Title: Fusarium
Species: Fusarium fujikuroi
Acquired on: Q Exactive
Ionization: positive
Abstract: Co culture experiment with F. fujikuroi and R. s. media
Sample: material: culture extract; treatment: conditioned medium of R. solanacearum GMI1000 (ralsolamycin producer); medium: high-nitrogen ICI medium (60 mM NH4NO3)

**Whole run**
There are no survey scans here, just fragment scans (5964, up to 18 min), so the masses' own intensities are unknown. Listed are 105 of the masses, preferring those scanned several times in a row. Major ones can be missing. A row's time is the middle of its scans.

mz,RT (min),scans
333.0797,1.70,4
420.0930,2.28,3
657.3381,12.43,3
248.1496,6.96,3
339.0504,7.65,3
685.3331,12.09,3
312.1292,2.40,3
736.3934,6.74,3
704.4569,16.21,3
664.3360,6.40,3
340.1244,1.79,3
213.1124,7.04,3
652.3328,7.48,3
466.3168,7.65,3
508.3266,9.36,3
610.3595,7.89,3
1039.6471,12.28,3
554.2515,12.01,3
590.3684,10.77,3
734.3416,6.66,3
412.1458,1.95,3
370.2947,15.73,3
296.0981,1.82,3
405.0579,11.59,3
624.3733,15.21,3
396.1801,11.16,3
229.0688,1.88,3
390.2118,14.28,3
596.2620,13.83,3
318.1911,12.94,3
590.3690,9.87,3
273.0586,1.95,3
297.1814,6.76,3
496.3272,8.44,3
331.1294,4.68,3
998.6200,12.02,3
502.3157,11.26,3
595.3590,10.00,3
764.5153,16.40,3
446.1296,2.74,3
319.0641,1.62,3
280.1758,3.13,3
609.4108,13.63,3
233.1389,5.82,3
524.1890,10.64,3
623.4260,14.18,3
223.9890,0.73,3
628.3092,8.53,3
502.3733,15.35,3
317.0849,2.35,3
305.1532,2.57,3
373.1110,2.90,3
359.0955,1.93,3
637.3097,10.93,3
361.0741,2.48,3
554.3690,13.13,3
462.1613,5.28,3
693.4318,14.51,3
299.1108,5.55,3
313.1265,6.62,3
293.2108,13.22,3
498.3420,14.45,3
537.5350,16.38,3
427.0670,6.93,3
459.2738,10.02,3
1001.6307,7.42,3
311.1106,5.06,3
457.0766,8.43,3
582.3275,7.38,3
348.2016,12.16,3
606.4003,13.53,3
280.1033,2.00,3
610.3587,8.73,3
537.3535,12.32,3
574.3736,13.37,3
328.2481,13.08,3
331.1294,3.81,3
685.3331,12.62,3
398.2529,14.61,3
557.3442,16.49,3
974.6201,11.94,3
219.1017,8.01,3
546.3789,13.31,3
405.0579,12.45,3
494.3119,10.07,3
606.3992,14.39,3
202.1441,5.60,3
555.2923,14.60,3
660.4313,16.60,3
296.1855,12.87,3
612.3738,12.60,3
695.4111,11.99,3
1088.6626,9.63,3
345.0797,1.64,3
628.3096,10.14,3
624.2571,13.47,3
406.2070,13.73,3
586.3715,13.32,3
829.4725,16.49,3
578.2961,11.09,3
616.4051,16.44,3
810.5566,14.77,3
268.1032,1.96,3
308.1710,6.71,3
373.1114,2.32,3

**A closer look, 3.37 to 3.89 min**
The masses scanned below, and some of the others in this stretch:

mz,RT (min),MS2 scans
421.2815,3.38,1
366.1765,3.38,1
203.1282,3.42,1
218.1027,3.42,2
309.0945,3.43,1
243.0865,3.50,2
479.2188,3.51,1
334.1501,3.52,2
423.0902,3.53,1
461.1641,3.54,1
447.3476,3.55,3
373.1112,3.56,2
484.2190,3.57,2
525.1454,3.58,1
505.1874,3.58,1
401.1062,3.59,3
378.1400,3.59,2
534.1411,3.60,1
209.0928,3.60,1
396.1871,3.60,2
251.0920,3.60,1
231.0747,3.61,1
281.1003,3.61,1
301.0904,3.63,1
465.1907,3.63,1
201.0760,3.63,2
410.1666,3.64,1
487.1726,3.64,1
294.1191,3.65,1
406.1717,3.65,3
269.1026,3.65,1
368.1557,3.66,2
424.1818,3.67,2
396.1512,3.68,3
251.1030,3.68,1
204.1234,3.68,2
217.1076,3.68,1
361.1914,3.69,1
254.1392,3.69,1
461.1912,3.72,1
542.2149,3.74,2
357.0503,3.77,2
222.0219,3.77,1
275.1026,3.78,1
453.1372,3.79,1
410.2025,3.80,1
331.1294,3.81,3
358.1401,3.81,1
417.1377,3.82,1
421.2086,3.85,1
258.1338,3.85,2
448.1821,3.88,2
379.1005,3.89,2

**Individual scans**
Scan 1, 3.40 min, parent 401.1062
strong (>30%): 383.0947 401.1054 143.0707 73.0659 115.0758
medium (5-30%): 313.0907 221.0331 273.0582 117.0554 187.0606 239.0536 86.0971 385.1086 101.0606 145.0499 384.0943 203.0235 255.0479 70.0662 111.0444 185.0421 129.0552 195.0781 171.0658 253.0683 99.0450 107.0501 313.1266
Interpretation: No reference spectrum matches. Formula: undetermined. Neutral losses: C6H10O5 to 239.0536. By mass alone: 117.0554 C5H9O3+, 115.0758 C6H11O2+, 111.0444 C6H7O2+, 101.0606 C5H9O2+, 86.0971 C5H12N+.

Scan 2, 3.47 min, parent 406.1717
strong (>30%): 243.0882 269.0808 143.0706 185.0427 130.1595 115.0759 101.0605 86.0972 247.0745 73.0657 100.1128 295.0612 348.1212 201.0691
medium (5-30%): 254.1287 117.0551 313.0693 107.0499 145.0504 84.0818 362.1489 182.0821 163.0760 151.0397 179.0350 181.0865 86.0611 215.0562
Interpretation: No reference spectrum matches. Formula: undetermined. By mass alone: 130.1595 C8H20N+, 115.0759 C6H11O2+, 101.0605 C5H9O2+, 86.0972 C5H12N+, 73.0657 C4H9O+.

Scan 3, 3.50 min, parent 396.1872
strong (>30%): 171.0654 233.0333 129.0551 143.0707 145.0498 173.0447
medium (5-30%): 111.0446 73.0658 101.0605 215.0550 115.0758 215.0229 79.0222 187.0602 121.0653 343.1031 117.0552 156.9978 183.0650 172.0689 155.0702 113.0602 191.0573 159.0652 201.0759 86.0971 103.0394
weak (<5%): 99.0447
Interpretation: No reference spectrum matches. Formula: undetermined. By mass alone: 129.0551 C6H9O3+, 121.0653 C8H9O+, 115.0758 C6H11O2+, 111.0446 C6H7O2+, 101.0605 C5H9O2+.

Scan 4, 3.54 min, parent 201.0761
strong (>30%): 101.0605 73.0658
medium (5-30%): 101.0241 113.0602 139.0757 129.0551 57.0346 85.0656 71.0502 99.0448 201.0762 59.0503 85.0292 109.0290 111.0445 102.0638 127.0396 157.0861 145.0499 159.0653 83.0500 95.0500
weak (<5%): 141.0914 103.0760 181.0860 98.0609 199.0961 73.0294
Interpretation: Ion formula probably C9H13O5+.

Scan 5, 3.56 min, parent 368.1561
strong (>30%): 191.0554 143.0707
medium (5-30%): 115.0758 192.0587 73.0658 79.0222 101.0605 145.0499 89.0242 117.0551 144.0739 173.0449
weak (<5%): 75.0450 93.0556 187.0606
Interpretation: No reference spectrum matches. Formula: undetermined. By mass alone: 117.0551 C5H9O3+, 115.0758 C6H11O2+, 101.0605 C5H9O2+, 89.0242 C3H5O3+.

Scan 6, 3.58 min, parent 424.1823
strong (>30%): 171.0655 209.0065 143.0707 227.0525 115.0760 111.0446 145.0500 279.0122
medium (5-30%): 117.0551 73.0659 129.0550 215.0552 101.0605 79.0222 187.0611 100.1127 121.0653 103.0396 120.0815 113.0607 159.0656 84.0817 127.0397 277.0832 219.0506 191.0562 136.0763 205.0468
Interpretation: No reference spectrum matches. Formula: undetermined. By mass alone: 129.0550 C6H9O3+, 117.0551 C5H9O3+, 115.0760 C6H11O2+, 111.0446 C6H7O2+, 101.0605 C5H9O2+.

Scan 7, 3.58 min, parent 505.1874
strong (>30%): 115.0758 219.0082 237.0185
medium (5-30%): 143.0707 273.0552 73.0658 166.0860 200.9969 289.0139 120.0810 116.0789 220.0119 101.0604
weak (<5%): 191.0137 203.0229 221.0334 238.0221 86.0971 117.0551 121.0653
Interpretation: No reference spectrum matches. Formula: undetermined. By mass alone: 120.0810 C8H10N+, 115.0758 C6H11O2+, 101.0604 C5H9O2+.

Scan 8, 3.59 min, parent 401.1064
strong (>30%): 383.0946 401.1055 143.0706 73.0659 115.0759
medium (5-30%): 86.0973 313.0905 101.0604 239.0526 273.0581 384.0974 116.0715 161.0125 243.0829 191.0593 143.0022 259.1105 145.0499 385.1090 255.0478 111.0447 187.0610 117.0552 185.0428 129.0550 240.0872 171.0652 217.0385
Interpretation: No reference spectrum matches. Formula: undetermined. By mass alone: 116.0715 C5H10NO2+, 115.0759 C6H11O2+, 111.0447 C6H7O2+, 101.0604 C5H9O2+, 86.0973 C5H12N+.

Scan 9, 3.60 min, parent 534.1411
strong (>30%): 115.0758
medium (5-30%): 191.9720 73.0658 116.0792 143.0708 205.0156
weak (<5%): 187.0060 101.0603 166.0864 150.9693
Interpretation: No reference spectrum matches. Formula: undetermined. By mass alone: 115.0758 C6H11O2+.

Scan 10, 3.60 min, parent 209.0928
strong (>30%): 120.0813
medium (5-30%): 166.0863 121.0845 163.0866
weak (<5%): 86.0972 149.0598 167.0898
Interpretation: Composition C10H13N2O3+; not identified further. Class: Carboxylic acids and derivatives.

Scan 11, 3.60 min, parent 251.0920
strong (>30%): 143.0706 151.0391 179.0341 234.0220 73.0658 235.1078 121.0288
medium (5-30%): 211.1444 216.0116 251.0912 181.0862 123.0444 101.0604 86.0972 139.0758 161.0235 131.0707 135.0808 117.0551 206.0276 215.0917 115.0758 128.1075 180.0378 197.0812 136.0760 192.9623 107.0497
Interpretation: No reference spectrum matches. Formula: undetermined. By mass alone: 135.0808 C9H11O+, 131.0707 C6H11O3+, 123.0444 C7H7O2+, 101.0604 C5H9O2+, 86.0972 C5H12N+.

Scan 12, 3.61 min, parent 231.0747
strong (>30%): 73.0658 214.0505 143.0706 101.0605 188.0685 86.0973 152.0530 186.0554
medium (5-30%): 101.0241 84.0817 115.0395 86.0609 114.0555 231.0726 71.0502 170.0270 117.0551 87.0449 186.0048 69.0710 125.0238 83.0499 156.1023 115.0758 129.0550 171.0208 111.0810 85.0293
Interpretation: [M+Na]+ of C10H12N2O3; best candidate, uncertain: N-carbamoylphenylalanine, NC(=O)NC(Cc1ccccc1)C(=O)O. Another ion of the same compound would help confirm this.

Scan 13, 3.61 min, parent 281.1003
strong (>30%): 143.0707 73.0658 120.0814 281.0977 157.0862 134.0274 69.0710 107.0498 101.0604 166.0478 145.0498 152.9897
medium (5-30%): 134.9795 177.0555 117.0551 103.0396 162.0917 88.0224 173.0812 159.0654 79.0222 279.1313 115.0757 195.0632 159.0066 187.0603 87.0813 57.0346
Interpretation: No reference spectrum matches. Formula: undetermined. By mass alone: 157.0862 C8H13O3+, 120.0814 C8H10N+, 117.0551 C5H9O3+, 107.0498 C7H7O+, 101.0604 C5H9O2+.

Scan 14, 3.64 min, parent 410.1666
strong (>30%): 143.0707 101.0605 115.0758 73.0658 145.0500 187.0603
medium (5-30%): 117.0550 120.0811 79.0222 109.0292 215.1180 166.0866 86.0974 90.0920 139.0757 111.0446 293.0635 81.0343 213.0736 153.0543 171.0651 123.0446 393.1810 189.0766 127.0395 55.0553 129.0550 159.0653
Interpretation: Ion formula probably C16H28NO11+.

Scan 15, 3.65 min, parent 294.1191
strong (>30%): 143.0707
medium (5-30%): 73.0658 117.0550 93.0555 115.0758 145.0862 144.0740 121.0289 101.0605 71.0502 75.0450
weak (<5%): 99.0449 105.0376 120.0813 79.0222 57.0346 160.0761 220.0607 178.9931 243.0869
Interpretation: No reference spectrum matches. Candidate ion formulas, none certain: C12H24NO3S2+ 0.16; C11H20NO8+ 0.14. By mass alone: 145.0862 C7H13O3+, 117.0550 C5H9O3+, 115.0758 C6H11O2+, 101.0605 C5H9O2+, 93.0555 C3H9O3+.

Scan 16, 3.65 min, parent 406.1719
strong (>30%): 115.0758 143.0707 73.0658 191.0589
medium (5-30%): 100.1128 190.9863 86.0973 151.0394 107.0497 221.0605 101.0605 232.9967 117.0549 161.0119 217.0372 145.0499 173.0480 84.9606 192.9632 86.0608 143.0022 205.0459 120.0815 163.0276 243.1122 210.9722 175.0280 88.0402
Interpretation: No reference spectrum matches. Formula: undetermined. By mass alone: 115.0758 C6H11O2+, 107.0497 C7H7O+, 101.0605 C5H9O2+, 100.1128 C6H14N+, 86.0973 C5H12N+.

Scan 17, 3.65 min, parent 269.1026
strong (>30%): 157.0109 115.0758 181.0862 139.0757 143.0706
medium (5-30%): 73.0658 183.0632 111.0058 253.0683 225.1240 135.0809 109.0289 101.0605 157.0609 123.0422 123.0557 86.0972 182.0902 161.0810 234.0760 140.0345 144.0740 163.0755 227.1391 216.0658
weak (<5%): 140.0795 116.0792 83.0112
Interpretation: C13H17O6+; most likely C13H16O6 as [M+H]+. No structure assigned.

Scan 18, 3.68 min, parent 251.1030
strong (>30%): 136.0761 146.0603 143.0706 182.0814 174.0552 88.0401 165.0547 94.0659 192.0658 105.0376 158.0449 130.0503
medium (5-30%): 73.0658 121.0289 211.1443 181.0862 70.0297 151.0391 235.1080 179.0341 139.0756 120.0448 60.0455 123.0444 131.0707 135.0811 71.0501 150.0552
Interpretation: C12H15N2O4+; most likely C12H14N2O4 as [M+H]+. No structure assigned.

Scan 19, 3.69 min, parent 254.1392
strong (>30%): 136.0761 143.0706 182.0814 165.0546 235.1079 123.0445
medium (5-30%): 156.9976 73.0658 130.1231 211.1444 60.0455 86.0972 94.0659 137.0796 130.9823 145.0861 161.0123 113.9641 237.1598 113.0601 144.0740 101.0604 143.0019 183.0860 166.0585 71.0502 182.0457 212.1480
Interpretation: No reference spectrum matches. Candidate ion formulas, none certain: C13H20NO4+ 0.30. By mass alone: 136.0761 C8H10NO+, 130.1231 C7H16NO+, 123.0445 C7H7O2+, 94.0659 C6H8N+, 86.0972 C5H12N+.

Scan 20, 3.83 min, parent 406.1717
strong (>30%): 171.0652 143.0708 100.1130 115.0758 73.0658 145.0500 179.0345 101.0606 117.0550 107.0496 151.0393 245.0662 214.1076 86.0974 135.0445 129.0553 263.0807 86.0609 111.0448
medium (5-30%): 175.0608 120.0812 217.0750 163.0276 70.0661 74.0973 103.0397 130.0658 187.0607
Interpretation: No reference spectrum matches. Candidate ion formulas, none certain: C17H28NO10+ 0.30. By mass alone: 117.0550 C5H9O3+, 115.0758 C6H11O2+, 107.0496 C7H7O+, 101.0606 C5H9O2+, 100.1130 C6H14N+.

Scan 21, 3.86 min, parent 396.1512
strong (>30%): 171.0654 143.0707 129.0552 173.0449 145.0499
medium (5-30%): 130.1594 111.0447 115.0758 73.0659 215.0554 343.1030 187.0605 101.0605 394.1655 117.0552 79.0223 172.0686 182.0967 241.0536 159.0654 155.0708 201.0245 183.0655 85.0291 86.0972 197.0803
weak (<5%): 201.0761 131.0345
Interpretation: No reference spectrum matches. Candidate ion formulas, none certain: C16H30NO6S2+ 0.12. By mass alone: 130.1594 C8H20N+, 129.0552 C6H9O3+, 115.0758 C6H11O2+, 111.0447 C6H7O2+, 101.0605 C5H9O2+.

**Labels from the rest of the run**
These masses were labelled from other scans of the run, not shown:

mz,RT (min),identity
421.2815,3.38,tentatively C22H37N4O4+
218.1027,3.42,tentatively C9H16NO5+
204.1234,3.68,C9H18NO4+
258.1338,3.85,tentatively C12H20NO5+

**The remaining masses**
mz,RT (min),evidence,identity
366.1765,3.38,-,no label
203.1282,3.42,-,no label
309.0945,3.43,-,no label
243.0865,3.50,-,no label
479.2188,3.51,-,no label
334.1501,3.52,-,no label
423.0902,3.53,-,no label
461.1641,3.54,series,"probably a PEG-type polymer or detergent, in a series with steps of C2H4O"
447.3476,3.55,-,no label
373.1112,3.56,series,"probably a PEG-type polymer or detergent, in a series with steps of C2H4O"
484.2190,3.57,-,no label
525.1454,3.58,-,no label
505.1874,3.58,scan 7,no label
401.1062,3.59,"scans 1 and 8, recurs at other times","no label (perhaps background, or a peak's tail)"
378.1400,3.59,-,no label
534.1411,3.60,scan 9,no label
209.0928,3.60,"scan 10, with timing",probably [M+H]+ of the molecule that gives 231.0747 (tentatively N-carbamoylphenylalanine)
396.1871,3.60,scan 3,no label
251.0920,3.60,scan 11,no label
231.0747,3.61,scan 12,"tentatively N-carbamoylphenylalanine, C10H12N2O3 [M+Na]+"
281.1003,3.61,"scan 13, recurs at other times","no label (perhaps background, or a peak's tail)"
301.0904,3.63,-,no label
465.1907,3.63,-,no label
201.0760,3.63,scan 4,tentatively C9H13O5+
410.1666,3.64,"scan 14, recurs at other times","tentatively C16H28NO11+ (perhaps background, or a peak's tail)"
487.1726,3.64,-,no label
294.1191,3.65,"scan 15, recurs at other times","no label (perhaps background, or a peak's tail)"
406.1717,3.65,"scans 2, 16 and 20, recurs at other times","no label (perhaps background, or a peak's tail)"
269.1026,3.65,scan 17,probably C13H16O6 [M+H]+
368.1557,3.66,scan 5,no label
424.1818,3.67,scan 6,no label
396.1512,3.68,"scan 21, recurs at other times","no label (perhaps background, or a peak's tail)"
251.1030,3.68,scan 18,probably C12H14N2O4 [M+H]+
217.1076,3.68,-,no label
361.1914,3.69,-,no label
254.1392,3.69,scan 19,no label
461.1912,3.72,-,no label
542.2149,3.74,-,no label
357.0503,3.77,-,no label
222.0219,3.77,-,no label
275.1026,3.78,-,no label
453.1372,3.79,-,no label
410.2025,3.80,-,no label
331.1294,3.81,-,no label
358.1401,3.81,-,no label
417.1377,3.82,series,"probably a PEG-type polymer or detergent, in a series with steps of C2H4O"
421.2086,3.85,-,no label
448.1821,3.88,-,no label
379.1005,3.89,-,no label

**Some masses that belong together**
- At 3.61 min, 2 masses probably come from one molecule, tentatively N-carbamoylphenylalanine (C10H12N2O3): 231.0747 [M+Na]+ and 209.0928 [M+H]+.